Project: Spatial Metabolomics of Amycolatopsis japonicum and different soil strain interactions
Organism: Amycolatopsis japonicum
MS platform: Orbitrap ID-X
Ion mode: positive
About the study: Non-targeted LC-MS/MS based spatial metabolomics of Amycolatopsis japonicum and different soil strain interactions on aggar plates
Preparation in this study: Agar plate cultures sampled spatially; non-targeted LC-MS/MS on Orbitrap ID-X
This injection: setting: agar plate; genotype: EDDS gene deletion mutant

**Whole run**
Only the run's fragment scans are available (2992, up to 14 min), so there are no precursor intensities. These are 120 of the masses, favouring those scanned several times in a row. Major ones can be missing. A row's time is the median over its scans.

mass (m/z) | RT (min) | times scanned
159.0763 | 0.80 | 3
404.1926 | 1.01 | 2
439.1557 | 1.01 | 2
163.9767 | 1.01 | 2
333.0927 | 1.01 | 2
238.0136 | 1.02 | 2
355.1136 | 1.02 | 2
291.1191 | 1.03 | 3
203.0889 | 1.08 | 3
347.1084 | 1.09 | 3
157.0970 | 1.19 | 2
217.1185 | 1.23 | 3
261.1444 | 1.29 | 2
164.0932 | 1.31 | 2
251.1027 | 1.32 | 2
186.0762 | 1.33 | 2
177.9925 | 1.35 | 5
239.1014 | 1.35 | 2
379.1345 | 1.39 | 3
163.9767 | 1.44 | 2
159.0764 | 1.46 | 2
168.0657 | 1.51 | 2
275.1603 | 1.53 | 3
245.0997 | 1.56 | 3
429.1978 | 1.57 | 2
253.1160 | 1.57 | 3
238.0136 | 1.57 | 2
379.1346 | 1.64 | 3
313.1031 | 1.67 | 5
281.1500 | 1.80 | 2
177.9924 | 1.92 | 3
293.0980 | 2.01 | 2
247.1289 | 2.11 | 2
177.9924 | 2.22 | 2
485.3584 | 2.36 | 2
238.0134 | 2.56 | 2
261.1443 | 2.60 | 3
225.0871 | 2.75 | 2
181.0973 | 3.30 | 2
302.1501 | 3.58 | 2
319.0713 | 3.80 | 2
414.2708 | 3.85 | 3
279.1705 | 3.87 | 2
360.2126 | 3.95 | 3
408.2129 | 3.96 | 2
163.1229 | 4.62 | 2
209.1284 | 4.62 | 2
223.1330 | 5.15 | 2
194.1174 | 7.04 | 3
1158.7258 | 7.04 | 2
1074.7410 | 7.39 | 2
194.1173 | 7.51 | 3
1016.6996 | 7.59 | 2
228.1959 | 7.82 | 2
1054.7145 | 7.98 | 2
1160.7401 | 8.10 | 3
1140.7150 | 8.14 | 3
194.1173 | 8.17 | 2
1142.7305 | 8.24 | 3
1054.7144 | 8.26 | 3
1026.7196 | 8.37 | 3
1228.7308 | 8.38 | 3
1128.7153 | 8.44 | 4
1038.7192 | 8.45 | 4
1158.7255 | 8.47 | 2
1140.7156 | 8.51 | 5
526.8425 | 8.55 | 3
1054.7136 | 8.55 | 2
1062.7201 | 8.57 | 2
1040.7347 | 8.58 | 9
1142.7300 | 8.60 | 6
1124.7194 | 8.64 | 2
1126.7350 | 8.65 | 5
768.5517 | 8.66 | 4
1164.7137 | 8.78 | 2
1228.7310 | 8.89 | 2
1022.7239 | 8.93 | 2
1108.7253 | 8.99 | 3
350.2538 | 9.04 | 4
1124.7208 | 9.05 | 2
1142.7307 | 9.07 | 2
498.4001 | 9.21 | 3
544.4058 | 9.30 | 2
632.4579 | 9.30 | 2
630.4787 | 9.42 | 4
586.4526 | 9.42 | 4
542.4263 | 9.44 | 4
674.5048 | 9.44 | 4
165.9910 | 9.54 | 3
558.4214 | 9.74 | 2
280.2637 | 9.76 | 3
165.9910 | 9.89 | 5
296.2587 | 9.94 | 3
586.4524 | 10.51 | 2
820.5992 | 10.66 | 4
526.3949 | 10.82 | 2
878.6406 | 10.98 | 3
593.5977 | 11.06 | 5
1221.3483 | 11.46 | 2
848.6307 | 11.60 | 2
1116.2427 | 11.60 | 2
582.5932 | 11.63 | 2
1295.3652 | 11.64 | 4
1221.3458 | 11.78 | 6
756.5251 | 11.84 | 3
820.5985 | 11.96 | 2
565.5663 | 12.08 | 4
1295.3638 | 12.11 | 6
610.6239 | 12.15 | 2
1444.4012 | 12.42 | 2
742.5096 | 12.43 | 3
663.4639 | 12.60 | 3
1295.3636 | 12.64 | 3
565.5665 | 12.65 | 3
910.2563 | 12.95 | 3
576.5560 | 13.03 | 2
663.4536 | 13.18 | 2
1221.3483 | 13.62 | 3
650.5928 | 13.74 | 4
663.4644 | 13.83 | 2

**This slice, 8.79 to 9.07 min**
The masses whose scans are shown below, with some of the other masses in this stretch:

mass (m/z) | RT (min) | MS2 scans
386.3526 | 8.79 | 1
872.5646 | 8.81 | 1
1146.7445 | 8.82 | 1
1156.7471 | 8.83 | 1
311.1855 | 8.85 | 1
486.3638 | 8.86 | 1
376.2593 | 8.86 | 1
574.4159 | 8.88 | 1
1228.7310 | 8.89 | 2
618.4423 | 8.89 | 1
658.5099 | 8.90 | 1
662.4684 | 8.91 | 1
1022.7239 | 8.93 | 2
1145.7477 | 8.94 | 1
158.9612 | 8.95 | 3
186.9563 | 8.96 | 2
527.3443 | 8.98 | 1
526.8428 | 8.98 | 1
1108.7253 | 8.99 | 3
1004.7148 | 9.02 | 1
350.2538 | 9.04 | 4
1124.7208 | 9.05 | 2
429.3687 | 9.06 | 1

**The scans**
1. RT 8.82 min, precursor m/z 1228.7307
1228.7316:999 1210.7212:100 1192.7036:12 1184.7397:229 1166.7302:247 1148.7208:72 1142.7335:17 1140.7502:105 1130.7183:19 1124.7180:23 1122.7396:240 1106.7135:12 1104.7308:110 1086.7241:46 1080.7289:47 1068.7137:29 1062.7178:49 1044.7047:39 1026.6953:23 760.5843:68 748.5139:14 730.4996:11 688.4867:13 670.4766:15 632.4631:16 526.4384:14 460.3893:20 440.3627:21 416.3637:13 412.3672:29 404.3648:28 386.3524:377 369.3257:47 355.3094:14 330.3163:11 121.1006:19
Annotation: Ion C62H106N3O21+, likely [M+H]+ of C62H105N3O21; structure open. Likely class: Carboxylic acids and derivatives.
Candidates for C62H105N3O21 [M+H]+, with the chance of each:
19-O-malonylniphimycin, CNC(=N)NCCCC=CCCCC(C)CC(C)C1OC(=O)C(C)C(O)C=CC(C)C(O)CC(O)C(C)C(O)CCC(C)C(O)CC2(O)OC(CC(OC(=O)CC(=O)O)CC(O)CC(O)C(C)C(O)C=CC=CC1C)CC(OC(=O)CC(=O)O)C2O 0.16
Niphimycin D, CN=C(N)NCCCC=CCCCC(C)CC(C)C1OC(=O)C(C)C(O)C=CC(C)C(O)CC(O)C(C)C(O)CCC(C)C(O)CC2(O)OC(CC(O)CC(OC(=O)CC(=O)O)CC(O)C(C)C(O)C=CC=CC1C)CC(OC(=O)CC(=O)O)C2O 0.09
Niphimycin E, CNC(=N)NCCCC=CCCCC(C)CC(C)C1OC(=O)C(C)C(O)C=CC(C)C(O)CC(O)C(C)C(O)CCC(C)C(OC(=O)CC(=O)O)CC2(O)OC(CC(OC(=O)CC(=O)O)CC(O)CC(O)C(C)C(O)C=CC=CC1C)CC(O)C2O 0.04
CNC(=N)NCCCC=CCCCC(C)CC(C)C1OC(=O)C(C)C(O)C=CC(C)C(O)CC(O)C(C)C(O)CCC(C)C(O)CC2(O)OC(CC(OC(=O)CC(=O)O)CC(O)CC(O)C(C)C(O)C=CC=CC1C)CC(O)C2OC(=O)CC(=O)O 0.03
not listed 0.68
Assigned peaks:
121.1006 = C9H13+
369.3257 = C25H41N2+
386.3524 = C25H44N3+
412.3672 = C27H46N3+
440.3627 = C28H46N3O+
460.3893 = C28H50N3O2+
1062.7178 = C58H100N3O14+
1080.7289 = C58H102N3O15+
1104.7308 = C60H102N3O15+
1122.7396 = C60H104N3O16+
1124.7180 = C59H102N3O17+
1130.7183 = C59H104NO19+
1140.7502 = C60H106N3O17+
1148.7208 = C61H102N3O17+
1166.7302 = C61H104N3O18+
1184.7397 = C61H106N3O19+
1210.7212 = C62H104N3O20+
1228.7316 = C62H106N3O21+ (precursor)

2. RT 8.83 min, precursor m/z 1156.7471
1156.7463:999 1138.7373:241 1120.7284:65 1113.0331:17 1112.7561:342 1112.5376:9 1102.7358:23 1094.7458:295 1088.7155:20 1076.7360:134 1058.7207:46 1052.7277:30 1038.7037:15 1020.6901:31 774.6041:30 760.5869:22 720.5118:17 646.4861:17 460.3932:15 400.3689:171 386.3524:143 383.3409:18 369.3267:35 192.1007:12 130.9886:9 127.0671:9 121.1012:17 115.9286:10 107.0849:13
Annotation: Ion C60H106N3O18+, likely [M+H]+ of C60H105N3O18; structure open. Likely class: Macrolides and analogues.
Candidates for C60H105N3O18 [M+H]+, with the chance of each:
17-O-methylniphimycin, CN=C(N)NCCCC=CCCCC(C)CC(C)C1OC(=O)C(C)C(O)C=CC(C)C(O)CC(O)C(C)C(O)CCC(C)C(O)CC2(OC)OC(CC(OC(=O)CC(=O)O)CC(O)CC(O)C(C)C(O)C=CC=CC1C)CC(O)C2O 0.19
N'-Methylniphimycin, CN=C(NC)NCCCC=CCCCC(C)CC(C)C1OC(=O)C(C)C(O)C=CC(C)C(O)CC(O)C(C)C(O)CCC(C)C(O)CC2(O)OC(CC(OC(=O)CC(=O)O)CC(O)CC(O)C(C)C(O)C=CC=CC1C)CC(O)C2O 0.16
not listed 0.65
Assigned peaks:
121.1012 = C9H13+
369.3267 = C25H41N2+
383.3409 = C26H43N2+
386.3524 = C25H44N3+
460.3932 = C33H50N+
646.4861 = C35H68NO9+
774.6041 = C43H84NO10+
1058.7207 = C59H100N3O13+
1076.7360 = C59H102N3O14+
1088.7155 = C56H102N3O17+
1094.7458 = C59H104N3O15+
1102.7358 = C57H104N3O17+
1112.7561 = C59H106N3O16+
1138.7373 = C60H104N3O17+
1156.7463 = C60H106N3O18+ (precursor)

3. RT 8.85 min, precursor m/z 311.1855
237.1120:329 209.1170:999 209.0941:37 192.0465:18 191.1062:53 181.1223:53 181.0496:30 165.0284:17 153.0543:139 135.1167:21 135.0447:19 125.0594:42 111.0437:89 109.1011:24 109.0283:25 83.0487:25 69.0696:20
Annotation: Ion C17H27O5+, likely [M+H]+ of C17H26O5; structure open.
Assigned peaks:
111.0437 = C6H7O2+
125.0594 = C7H9O2+
153.0543 = C8H9O3+
181.1223 = C11H17O2+
191.1062 = C12H15O2+
209.1170 = C12H17O3+
237.1120 = C13H17O4+

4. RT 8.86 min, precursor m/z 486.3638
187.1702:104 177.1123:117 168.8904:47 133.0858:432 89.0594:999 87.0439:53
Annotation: [M+NH4]+ of C23H48O9; best candidate, uncertain: CCCCCCCOCCOCCOCCOCCOCCOCCOCCOCCO. Likely class: Organooxygen compounds.
Candidates for C23H48O9 [M+NH4]+, with the chance of each:
CCCCCCCOCCOCCOCCOCCOCCOCCOCCOCCO 0.51
CCC(C)CCCOCCOCCOCCOCCOCCOCCOCCOCCO 0.07
not listed 0.42
Assigned peaks:
87.0439 = C4H7O2+
89.0594 = C4H9O2+
133.0858 = C6H13O3+
177.1123 = C8H17O4+

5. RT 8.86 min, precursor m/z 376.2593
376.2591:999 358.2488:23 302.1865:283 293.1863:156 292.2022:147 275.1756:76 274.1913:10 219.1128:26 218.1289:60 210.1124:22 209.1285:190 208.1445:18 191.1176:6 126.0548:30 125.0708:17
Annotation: Likely CC(C)(C)C(=O)Nc1cc(NC(=O)C(C)(C)C)cc(NC(=O)C(C)(C)C)c1 (C21H33N3O3, [M+H]+). Likely class: Benzene and substituted derivatives.
Candidates for C21H33N3O3 [M+H]+, with the chance of each:
CC(C)(C)C(=O)Nc1cc(NC(=O)C(C)(C)C)cc(NC(=O)C(C)(C)C)c1 0.70
not listed 0.30
Assigned peaks:
125.0708 = C6H9N2O+
126.0548 = C6H8NO2+
208.1445 = C11H18N3O+
209.1285 = C11H17N2O2+
210.1124 = C11H16NO3+
218.1289 = C12H16N3O+
219.1128 = C12H15N2O2+
275.1756 = C16H23N2O2+ from *c1cc(NC(=O)C(C)(C)C)cc(NC(=O)C(C)(C)C)c1
292.2022 = C16H26N3O2+ from *Nc1cc(NC(=O)C(C)(C)C)cc(NC(=O)C(C)(C)C)c1
293.1863 = C16H25N2O3+
302.1865 = C17H24N3O2+
358.2488 = C21H32N3O2+
376.2591 = C21H34N3O3+ (precursor)

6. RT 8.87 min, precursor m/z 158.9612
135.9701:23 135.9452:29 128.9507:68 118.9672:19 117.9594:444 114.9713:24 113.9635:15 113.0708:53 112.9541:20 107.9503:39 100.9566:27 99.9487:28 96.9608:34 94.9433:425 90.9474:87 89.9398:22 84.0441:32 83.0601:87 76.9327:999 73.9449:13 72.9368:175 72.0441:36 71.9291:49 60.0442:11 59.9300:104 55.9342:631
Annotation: Likely inorganic or metal-containing ion.

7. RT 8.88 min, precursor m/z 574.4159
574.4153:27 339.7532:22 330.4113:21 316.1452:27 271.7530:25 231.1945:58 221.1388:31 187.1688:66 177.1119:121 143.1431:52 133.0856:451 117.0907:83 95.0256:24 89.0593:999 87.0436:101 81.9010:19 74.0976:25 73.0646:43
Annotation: [M+NH4]+ of C27H56O11; best candidate, uncertain: CCCCCCCOCCOCCOCCOCCOCCOCCOCCOCCOCCOCCO. Likely class: Organooxygen compounds.
Candidates for C27H56O11 [M+NH4]+, with the chance of each:
CCCCCCCOCCOCCOCCOCCOCCOCCOCCOCCOCCOCCO 0.52
not listed 0.48
Assigned peaks:
73.0646 = C4H9O+
87.0436 = C4H7O2+
89.0593 = C4H9O2+
117.0907 = C6H13O2+
133.0856 = C6H13O3+
143.1431 = C9H19O+
177.1119 = C8H17O4+
187.1688 = C11H23O2+
231.1945 = C13H27O3+
574.4153 = C27H60NO11+ (precursor)

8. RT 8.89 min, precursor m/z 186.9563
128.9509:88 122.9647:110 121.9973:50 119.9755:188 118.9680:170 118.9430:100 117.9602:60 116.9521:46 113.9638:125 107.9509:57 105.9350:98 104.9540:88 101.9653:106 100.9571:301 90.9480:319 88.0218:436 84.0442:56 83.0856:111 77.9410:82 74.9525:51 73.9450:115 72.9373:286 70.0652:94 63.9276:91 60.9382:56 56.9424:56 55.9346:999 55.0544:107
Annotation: Likely inorganic or metal-containing ion.

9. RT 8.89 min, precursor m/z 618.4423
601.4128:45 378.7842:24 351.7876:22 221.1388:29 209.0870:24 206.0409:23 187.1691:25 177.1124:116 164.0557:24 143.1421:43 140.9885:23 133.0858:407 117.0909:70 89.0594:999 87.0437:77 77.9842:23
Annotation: Ion C29H64NO12+, likely [M+NH4]+ of C29H60O12; structure open. Likely class: Organooxygen compounds.
Candidates for C29H60O12 [M+NH4]+, with the chance of each:
CC(CO)OCC(C)OCC(C)OCC(C)OCC(C)OCC(C)OCC(C)OCCOCCOCCOCCO (in silico) 0.10
not listed 0.90
Assigned peaks:
87.0437 = C4H7O2+
89.0594 = C4H9O2+
117.0909 = C6H13O2+
133.0858 = C6H13O3+
143.1421 = C9H19O+
177.1124 = C8H17O4+
601.4128 = C29H61O12+

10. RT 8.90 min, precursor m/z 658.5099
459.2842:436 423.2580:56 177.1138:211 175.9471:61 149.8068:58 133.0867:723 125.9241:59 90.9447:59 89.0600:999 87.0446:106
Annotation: Best ion formula, uncertain: C33H72NO11+. This scan alone may not settle the call.
Assigned peaks:
87.0446 = C4H7O2+
89.0600 = C4H9O2+
177.1138 = C11H15NO+•

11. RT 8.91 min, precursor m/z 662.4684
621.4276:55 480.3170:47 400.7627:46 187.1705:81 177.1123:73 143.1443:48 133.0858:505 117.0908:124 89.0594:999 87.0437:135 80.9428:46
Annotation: Ion C31H68NO13+, likely [M+NH4]+ of C31H64O13; structure open.
Candidates for C31H64O13 [M+NH4]+, with the chance of each:
CCCCCCCOCCOCCOCCOCCOCCOCCOCCOCCOCCOCCOCCOCCO 0.19
CC(CO)OCC(C)OCC(C)OCC(C)OCC(C)OCC(C)OCC(C)OCCOCCOCCOCCOCCO (in silico) 0.07
not listed 0.74
Assigned peaks:
87.0437 = C4H7O2+
89.0594 = C4H9O2+
117.0908 = C6H13O2+
133.0858 = C6H13O3+
177.1123 = C8H17O4+

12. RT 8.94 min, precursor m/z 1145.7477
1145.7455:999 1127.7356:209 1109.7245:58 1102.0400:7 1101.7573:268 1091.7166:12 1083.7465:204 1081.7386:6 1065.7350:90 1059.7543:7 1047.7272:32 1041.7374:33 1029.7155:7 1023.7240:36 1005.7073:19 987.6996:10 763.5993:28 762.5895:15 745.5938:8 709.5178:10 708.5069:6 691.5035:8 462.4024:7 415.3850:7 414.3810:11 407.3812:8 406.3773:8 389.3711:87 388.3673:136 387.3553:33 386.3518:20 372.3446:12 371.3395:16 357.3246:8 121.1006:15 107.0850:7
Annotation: Mass differences fit H2O to 1127.7356, 2 H2O to 1109.7245, CO2 to 1101.7573. Small ions: 121.1006 C9H13+.

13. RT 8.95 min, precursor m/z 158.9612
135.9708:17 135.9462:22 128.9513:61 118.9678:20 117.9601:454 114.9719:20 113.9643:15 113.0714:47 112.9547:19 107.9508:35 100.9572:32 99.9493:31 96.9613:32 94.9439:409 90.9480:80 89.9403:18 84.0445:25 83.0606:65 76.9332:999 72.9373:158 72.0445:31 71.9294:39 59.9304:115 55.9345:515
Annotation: Likely inorganic or metal-containing ion.

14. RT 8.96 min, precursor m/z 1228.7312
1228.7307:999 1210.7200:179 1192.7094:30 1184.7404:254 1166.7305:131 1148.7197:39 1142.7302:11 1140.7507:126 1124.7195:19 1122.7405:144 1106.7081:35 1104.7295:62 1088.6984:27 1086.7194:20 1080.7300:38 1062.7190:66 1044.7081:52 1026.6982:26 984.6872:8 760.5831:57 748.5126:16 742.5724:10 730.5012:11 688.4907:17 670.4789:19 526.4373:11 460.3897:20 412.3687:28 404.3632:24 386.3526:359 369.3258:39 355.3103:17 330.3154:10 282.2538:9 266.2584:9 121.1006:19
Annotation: Ion C62H106N3O21+, likely [M+H]+ of C62H105N3O21; structure open. Likely class: Carboxylic acids and derivatives.
Candidates for C62H105N3O21 [M+H]+, with the chance of each:
19-O-malonylniphimycin, CNC(=N)NCCCC=CCCCC(C)CC(C)C1OC(=O)C(C)C(O)C=CC(C)C(O)CC(O)C(C)C(O)CCC(C)C(O)CC2(O)OC(CC(OC(=O)CC(=O)O)CC(O)CC(O)C(C)C(O)C=CC=CC1C)CC(OC(=O)CC(=O)O)C2O 0.21
Niphimycin E, CNC(=N)NCCCC=CCCCC(C)CC(C)C1OC(=O)C(C)C(O)C=CC(C)C(O)CC(O)C(C)C(O)CCC(C)C(OC(=O)CC(=O)O)CC2(O)OC(CC(OC(=O)CC(=O)O)CC(O)CC(O)C(C)C(O)C=CC=CC1C)CC(O)C2O 0.08
Niphimycin D, CN=C(N)NCCCC=CCCCC(C)CC(C)C1OC(=O)C(C)C(O)C=CC(C)C(O)CC(O)C(C)C(O)CCC(C)C(O)CC2(O)OC(CC(O)CC(OC(=O)CC(=O)O)CC(O)C(C)C(O)C=CC=CC1C)CC(OC(=O)CC(=O)O)C2O 0.07
CNC(=N)NCCCC=CCCCC(C)CC(C)C1OC(=O)C(C)C(O)C=CC(C)C(O)CC(O)C(C)C(O)CCC(C)C(O)CC2(O)OC(CC(OC(=O)CC(=O)O)CC(O)CC(O)C(C)C(O)C=CC=CC1C)CC(O)C2OC(=O)CC(=O)O 0.06
not listed 0.58
Assigned peaks:
121.1006 = C9H13+
355.3103 = C24H39N2+
369.3258 = C25H41N2+
386.3526 = C25H44N3+
404.3632 = C25H46N3O+
412.3687 = C27H46N3+
460.3897 = C28H50N3O2+
1044.7081 = C58H98N3O13+
1062.7190 = C58H100N3O14+
1080.7300 = C58H102N3O15+
1104.7295 = C60H102N3O15+
1106.7081 = C59H100N3O16+
1122.7405 = C60H104N3O16+
1124.7195 = C59H102N3O17+
1140.7507 = C60H106N3O17+
1148.7197 = C61H102N3O17+
1166.7305 = C61H104N3O18+
1184.7404 = C61H106N3O19+
1192.7094 = C62H102N3O19+
1210.7200 = C62H104N3O20+
1228.7307 = C62H106N3O21+ (precursor)

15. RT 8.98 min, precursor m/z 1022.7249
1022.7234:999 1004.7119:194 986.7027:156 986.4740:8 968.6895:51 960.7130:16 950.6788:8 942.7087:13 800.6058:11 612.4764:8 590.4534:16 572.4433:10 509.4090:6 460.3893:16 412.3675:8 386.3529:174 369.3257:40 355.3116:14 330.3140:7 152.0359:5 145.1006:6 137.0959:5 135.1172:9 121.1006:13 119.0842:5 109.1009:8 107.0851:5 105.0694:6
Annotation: Mass differences fit H2O to 1004.7119, 2 H2O to 986.7027, 3 H2O to 968.6895. Small ions: 121.1006 C9H13+.

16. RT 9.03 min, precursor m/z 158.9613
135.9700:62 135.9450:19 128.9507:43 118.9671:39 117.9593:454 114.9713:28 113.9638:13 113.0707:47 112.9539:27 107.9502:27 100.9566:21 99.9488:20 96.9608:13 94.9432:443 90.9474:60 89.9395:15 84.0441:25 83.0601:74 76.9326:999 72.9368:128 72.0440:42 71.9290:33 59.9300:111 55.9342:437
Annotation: Likely inorganic or metal-containing ion.

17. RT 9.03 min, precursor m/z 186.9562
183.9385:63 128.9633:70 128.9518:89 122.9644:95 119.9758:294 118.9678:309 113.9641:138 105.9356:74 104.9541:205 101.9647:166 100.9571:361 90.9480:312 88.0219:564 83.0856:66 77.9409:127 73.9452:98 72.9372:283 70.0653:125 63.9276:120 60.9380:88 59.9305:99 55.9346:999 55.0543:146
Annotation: Likely inorganic or metal-containing ion.

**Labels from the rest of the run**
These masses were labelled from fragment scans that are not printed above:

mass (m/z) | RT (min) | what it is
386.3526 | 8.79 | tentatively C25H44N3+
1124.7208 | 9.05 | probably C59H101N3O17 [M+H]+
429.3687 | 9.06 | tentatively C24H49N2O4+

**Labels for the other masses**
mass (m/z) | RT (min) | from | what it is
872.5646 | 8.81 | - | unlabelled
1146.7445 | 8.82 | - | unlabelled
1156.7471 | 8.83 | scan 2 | probably C60H105N3O18 [M+H]+
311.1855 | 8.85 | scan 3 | probably C17H26O5 [M+H]+
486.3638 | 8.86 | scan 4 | tentatively CCCCCCCOCCOCCOCCOCCOCCOCCOCCOCCO, C23H48O9 [M+NH4]+, usually a lab contaminant
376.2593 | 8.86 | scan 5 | likely CC(C)(C)C(=O)Nc1cc(NC(=O)C(C)(C)C)cc(NC(=O)C(C)(C)C)c1, C21H33N3O3 [M+H]+, usually a lab contaminant
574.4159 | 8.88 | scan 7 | tentatively CCCCCCCOCCOCCOCCOCCOCCOCCOCCOCCOCCOCCO, C27H56O11 [M+NH4]+, usually a lab contaminant
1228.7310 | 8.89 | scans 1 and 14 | probably C62H105N3O21 [M+H]+
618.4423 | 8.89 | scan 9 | probably C29H60O12 [M+NH4]+
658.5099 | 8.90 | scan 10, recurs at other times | tentatively C33H72NO11+ (perhaps background, or a peak's tail)
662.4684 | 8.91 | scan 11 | probably C31H64O13 [M+NH4]+
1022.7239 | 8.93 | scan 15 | unlabelled
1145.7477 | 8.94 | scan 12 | unlabelled
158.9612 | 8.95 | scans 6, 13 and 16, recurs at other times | probably an inorganic or metal-containing ion (perhaps background, or a peak's tail)
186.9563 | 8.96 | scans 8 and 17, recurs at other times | probably an inorganic or metal-containing ion (perhaps background, or a peak's tail)
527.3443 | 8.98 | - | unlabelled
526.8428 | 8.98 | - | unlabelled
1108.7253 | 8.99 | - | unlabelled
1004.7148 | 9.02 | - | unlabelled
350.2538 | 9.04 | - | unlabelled